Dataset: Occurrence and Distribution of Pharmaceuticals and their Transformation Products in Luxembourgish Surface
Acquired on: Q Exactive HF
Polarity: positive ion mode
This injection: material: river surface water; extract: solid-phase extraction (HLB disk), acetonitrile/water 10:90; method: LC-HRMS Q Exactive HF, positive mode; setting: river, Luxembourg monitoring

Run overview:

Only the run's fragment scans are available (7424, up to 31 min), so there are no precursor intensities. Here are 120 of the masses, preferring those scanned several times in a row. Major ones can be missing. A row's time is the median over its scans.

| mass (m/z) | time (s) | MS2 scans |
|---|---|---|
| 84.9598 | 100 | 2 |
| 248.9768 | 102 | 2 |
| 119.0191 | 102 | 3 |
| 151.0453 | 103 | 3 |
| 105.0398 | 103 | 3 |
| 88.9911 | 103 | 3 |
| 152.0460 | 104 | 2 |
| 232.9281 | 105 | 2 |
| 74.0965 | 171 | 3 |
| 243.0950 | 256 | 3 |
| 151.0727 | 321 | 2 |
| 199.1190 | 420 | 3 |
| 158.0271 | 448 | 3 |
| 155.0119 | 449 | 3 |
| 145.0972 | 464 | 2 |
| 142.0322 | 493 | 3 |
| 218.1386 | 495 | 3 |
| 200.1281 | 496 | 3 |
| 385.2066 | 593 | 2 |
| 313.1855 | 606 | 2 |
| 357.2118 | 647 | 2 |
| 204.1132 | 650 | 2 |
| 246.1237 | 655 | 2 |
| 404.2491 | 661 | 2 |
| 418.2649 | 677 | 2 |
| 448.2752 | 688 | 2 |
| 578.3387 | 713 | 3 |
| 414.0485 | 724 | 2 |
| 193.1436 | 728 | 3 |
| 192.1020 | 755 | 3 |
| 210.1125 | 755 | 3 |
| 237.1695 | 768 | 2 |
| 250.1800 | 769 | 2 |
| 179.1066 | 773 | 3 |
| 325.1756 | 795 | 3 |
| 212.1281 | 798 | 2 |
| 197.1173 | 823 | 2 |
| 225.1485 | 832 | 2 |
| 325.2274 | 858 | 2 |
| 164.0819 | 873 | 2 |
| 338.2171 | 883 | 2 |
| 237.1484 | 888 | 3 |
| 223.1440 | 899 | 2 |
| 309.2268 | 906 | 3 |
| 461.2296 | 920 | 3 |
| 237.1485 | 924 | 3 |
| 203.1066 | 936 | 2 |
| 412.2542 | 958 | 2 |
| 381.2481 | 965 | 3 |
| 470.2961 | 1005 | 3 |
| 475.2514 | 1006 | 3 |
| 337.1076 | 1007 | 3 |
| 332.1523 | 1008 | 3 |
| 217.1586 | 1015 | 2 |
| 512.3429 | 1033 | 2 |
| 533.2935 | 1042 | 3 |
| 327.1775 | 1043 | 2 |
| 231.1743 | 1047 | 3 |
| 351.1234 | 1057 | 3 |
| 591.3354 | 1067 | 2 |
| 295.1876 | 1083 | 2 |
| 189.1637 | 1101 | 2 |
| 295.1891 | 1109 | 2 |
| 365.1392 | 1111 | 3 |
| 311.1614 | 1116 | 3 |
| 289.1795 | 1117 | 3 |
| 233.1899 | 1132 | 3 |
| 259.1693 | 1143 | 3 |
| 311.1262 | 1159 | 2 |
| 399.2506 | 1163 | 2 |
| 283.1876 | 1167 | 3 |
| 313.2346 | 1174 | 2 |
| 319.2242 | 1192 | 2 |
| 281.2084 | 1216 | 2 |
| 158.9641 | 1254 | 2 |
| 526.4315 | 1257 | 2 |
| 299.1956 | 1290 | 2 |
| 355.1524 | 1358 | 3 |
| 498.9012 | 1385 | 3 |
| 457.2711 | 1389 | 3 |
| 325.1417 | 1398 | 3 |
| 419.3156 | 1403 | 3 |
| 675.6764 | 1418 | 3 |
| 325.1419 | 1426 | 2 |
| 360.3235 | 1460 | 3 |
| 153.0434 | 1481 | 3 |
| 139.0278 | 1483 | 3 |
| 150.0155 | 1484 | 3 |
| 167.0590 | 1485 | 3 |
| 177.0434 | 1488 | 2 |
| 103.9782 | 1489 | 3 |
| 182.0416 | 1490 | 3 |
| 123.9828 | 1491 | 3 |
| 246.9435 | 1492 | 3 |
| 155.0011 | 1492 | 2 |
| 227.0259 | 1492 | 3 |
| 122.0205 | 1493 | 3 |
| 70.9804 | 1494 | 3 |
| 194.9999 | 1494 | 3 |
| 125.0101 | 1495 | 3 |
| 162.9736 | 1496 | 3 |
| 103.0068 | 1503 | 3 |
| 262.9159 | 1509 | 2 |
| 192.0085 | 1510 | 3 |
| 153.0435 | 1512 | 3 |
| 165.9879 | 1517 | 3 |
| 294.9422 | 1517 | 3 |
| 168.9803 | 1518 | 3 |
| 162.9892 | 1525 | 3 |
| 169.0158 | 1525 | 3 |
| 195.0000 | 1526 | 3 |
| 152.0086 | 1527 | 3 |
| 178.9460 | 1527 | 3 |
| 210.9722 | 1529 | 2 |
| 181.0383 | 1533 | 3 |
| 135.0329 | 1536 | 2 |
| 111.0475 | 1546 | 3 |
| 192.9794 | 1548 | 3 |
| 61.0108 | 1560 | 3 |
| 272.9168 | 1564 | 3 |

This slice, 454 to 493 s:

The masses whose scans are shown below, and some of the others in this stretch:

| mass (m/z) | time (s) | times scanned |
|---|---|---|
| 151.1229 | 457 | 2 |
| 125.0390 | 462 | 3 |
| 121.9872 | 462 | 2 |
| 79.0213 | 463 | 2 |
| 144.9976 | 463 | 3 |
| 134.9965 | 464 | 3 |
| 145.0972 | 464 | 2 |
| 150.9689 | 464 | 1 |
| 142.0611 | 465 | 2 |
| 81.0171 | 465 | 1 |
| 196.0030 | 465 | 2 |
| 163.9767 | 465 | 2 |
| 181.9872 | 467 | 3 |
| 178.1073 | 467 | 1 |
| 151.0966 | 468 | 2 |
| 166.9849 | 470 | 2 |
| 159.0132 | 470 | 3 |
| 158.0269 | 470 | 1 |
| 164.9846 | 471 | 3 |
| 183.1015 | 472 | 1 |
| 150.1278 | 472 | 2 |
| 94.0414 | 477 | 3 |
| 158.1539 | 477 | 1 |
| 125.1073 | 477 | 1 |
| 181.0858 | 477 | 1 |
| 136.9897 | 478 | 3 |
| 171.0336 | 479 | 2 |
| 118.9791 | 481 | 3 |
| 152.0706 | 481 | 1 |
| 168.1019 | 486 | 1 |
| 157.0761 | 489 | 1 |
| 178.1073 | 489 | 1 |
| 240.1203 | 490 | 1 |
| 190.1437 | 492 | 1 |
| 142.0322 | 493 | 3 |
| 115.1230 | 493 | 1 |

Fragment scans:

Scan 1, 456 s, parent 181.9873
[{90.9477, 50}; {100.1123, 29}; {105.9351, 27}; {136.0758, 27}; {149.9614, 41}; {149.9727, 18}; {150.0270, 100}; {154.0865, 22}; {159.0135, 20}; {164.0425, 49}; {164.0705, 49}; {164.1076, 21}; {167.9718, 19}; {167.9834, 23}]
Reads as inorganic or metal-containing ion. This scan alone may not settle the call.

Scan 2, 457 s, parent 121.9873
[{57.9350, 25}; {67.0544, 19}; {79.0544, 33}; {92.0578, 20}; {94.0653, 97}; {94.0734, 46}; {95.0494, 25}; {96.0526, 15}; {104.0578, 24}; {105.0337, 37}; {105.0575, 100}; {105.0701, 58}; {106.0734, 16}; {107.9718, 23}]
Not annotated.

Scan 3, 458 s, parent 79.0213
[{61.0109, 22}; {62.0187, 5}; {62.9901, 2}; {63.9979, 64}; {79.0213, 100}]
Dimethyl sulfoxide, C[S+](C)[O-]; C2H6OS, [M+H]+. No standard was run.
Peak formulas, by exact mass:
- 61.0109: C2H5S+ loss of H2O
- 79.0213: precursor
Candidates for C2H6OS [M+H]+, with the chance of each:
- Dimethyl sulfoxide, C[S+](C)[O-] (90%)
- not listed (10%)

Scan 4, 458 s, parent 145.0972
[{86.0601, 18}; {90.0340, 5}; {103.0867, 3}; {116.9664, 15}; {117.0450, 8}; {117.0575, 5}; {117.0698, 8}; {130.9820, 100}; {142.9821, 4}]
C6H13N2O2+; most likely C6H12N2O2 as [M+H]+. No structure assigned.

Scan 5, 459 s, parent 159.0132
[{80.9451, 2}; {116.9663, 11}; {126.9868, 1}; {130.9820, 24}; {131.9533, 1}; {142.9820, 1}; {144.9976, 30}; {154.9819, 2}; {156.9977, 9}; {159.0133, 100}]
Neutral losses: C2H4 to 130.9820, C3H6 to 116.9663.

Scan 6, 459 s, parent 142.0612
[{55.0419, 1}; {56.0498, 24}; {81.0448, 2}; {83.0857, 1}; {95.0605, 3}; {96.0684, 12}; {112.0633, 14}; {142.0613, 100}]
dimetridazole, C5H7N3O2, [M+H]+, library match (level 2). SMILES Cc1ncc([N+](=O)[O-])n1C.
Peak formulas, by exact mass:
- 56.0498: C3H6N+ loss of C2H2N2O2
- 81.0448: C4H5N2+ loss of CH3NO2
- 142.0613: precursor

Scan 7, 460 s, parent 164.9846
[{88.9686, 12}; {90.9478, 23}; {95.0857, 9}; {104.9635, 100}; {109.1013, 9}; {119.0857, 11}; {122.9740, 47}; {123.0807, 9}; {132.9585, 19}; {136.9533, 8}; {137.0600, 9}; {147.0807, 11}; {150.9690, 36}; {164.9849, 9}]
Likely iron adduct ion: FeC3H9O4+.

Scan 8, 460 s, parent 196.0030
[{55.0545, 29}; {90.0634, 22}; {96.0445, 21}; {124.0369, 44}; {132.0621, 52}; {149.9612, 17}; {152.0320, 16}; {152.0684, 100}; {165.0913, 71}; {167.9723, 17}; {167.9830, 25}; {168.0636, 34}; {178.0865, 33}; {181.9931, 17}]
Likely iron adduct ion: FeC4H12O5+. This scan alone may not settle the call.

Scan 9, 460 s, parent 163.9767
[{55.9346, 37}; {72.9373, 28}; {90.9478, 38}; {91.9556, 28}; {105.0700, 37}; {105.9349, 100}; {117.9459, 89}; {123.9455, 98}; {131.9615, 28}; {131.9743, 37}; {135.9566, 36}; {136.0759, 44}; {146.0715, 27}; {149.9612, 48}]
Reads as inorganic or metal-containing ion.

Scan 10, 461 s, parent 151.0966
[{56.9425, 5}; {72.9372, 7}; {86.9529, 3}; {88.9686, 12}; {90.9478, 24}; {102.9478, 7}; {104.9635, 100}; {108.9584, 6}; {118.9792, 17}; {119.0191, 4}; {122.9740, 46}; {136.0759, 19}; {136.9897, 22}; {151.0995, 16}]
C6H15O4+; most likely C6H14O4 as [M+H]+. No structure assigned. Much of the strong signal is not assigned to this ion.

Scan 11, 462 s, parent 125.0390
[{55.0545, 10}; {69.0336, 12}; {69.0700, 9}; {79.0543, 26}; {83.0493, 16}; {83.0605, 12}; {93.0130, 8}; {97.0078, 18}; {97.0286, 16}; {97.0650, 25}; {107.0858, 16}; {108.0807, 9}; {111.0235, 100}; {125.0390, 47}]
Neutral losses: C2H4 to 97.0078.

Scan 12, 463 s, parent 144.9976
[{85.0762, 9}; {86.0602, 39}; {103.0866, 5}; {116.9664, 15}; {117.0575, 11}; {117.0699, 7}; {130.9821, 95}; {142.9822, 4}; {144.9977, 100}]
Reads as inorganic or metal-containing ion. This scan alone may not settle the call.

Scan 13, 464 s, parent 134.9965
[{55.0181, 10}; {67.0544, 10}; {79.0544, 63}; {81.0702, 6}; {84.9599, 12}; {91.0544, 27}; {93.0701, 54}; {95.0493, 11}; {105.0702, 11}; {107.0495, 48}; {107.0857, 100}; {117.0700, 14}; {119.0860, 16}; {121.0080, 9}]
Small ions: 55.0181 C3H3O+.

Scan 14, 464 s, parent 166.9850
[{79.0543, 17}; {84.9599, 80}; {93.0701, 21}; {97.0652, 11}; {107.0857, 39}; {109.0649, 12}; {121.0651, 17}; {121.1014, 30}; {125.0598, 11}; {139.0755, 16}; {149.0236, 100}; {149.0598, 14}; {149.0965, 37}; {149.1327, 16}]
Not annotated.

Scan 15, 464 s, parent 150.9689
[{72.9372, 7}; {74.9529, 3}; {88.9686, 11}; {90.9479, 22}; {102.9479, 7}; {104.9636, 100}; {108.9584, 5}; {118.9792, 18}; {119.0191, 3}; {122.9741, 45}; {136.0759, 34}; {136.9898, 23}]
Reads as inorganic or metal-containing ion.

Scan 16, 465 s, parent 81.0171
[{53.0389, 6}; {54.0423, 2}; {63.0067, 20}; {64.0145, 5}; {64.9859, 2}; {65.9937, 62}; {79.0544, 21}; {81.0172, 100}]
Neutral losses: H2O to 63.0067.

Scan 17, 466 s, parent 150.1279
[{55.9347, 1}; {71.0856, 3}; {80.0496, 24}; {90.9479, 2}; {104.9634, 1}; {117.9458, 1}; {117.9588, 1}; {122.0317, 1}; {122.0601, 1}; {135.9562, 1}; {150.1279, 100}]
Composition C10H16N+; not identified further.
Peak formulas, by exact mass:
- 71.0856: C5H11+ loss of C5H5N
- 80.0496: C5H6N+ loss of C5H10
- 150.1279: precursor
Candidates for C10H16N [M]+, with the chance of each:
- 1-pentylpyridin-1-ium, CCCCC[n+]1ccccc1 (16%)
- 1-(3-methylbutyl)pyridin-1-ium, CC(C)CC[n+]1ccccc1 (11%)
- 1-(2-methylbutyl)pyridin-1-ium, CCC(C)C[n+]1ccccc1 (4%)
- not listed (69%)

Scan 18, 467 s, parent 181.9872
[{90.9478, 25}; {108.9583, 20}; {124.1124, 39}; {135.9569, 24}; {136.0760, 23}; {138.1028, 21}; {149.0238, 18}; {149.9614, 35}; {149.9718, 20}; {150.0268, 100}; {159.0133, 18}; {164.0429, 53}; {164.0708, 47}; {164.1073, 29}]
Likely iron adduct ion: FeC3H10O5+. This scan alone may not settle the call.

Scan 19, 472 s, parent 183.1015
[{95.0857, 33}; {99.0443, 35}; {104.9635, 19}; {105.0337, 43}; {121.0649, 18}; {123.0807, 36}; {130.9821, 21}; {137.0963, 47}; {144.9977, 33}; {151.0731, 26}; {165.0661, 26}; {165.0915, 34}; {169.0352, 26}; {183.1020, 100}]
Composition C10H15O3+; not identified further.
Peak formulas, by exact mass:
- 95.0857: C7H11+ loss of C3H4O3
- 99.0443: C5H7O2+ loss of C5H8O
- 105.0337: C7H5O+
- 121.0649: C8H9O+ loss of C2H6O2
- 123.0807: C8H11O+ loss of C2H4O2
- 137.0963: C9H13O+ loss of CH2O2
- 165.0915: C10H13O2+ loss of H2O
- 183.1020: precursor

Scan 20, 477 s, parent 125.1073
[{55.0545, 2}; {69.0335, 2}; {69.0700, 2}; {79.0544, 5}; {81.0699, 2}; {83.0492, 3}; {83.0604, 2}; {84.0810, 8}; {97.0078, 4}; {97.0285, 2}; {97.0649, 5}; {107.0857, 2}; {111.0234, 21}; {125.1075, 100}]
Tentative composition C7H13N2+.

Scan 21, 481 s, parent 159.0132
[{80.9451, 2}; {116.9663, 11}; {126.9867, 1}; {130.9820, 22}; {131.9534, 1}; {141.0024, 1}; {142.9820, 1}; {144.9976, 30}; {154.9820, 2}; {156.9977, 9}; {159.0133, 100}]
Neutral losses: C2H4 to 130.9820, C3H6 to 116.9663.

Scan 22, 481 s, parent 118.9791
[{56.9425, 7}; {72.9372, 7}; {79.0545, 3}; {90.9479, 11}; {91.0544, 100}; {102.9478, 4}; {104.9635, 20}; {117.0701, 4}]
Neutral losses: C2H4 to 90.9479.

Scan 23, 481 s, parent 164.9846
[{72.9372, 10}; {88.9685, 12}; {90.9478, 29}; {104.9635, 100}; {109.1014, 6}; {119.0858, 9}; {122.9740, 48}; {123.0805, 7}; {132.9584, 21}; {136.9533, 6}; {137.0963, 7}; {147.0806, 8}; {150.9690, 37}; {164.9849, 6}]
Likely iron adduct ion: FeC3H9O4+.

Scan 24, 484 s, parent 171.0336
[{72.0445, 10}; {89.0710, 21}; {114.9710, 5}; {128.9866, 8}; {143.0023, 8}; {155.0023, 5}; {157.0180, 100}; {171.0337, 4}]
Likely calcium adduct ion: CaC7H10NNa+.

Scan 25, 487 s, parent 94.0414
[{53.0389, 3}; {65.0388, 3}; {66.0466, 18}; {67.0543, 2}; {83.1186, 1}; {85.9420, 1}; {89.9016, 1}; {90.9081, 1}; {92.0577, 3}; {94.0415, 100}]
Neutral losses: CO to 66.0466. Small ions: 65.0388 C5H5+, 53.0389 C4H5+.

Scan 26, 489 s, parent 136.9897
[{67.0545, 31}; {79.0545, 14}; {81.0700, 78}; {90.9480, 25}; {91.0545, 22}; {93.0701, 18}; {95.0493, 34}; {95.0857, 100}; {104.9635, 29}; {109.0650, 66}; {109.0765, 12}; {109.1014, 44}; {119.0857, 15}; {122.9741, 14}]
Neutral losses: CH4O to 104.9635, C2H6O to 90.9480.

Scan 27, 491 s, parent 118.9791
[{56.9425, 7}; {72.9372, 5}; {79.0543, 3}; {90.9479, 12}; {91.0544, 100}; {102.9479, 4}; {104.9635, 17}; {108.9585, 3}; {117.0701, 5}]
Neutral losses: C2H4 to 90.9479.

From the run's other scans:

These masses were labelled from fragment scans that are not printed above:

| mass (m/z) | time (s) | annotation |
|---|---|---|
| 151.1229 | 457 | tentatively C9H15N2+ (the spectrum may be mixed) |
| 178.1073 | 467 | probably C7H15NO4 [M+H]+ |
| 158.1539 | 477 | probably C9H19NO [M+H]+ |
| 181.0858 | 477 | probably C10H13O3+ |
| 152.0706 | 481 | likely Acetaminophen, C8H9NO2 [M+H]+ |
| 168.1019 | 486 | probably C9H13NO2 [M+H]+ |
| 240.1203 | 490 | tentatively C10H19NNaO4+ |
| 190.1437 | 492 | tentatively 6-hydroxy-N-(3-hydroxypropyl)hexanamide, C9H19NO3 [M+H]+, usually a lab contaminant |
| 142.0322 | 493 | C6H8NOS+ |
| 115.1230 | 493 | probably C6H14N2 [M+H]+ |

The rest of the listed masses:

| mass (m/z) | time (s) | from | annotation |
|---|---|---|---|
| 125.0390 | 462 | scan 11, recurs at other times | unknown (perhaps background, or a peak's tail) |
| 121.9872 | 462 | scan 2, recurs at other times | unknown (perhaps background, or a peak's tail) |
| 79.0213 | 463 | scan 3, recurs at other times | Dimethyl sulfoxide, C2H6OS [M+H]+, usually a lab contaminant (perhaps background, or a peak's tail) |
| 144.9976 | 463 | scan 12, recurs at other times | probably an inorganic or metal-containing ion (perhaps background, or a peak's tail) |
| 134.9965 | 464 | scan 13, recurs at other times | unknown (perhaps background, or a peak's tail) |
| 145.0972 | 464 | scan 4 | probably C6H12N2O2 [M+H]+ |
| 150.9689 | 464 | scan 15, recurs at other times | probably an inorganic or metal-containing ion (perhaps background, or a peak's tail) |
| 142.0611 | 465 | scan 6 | putatively dimetridazole, C5H7N3O2 [M+H]+ |
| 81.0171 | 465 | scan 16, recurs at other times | unknown (perhaps background, or a peak's tail) |
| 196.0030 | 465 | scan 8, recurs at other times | probably an iron adduct ion (perhaps background, or a peak's tail) |
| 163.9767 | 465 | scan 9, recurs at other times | probably an inorganic or metal-containing ion (perhaps background, or a peak's tail) |
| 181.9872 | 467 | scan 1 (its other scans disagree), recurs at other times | probably an inorganic or metal-containing ion (perhaps background, or a peak's tail) |
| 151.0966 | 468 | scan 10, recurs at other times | probably C6H14O4 [M+H]+ (the spectrum may be mixed) (perhaps background, or a peak's tail) |
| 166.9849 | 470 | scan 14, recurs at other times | unknown (perhaps background, or a peak's tail) |
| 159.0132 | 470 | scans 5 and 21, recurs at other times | unknown (perhaps background, or a peak's tail) |
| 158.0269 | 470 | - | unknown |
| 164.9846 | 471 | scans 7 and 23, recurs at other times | probably an iron adduct ion (perhaps background, or a peak's tail) |
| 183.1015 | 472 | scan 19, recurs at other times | C10H15O3+ (perhaps background, or a peak's tail) |
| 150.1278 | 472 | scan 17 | C10H16N+ |
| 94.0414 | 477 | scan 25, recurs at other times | unknown (perhaps background, or a peak's tail) |
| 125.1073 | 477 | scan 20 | tentatively C7H13N2+ |
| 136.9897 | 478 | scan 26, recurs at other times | unknown (perhaps background, or a peak's tail) |
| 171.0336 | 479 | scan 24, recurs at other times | probably a calcium adduct ion (perhaps background, or a peak's tail) |
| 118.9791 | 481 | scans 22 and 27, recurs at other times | unknown (perhaps background, or a peak's tail) |
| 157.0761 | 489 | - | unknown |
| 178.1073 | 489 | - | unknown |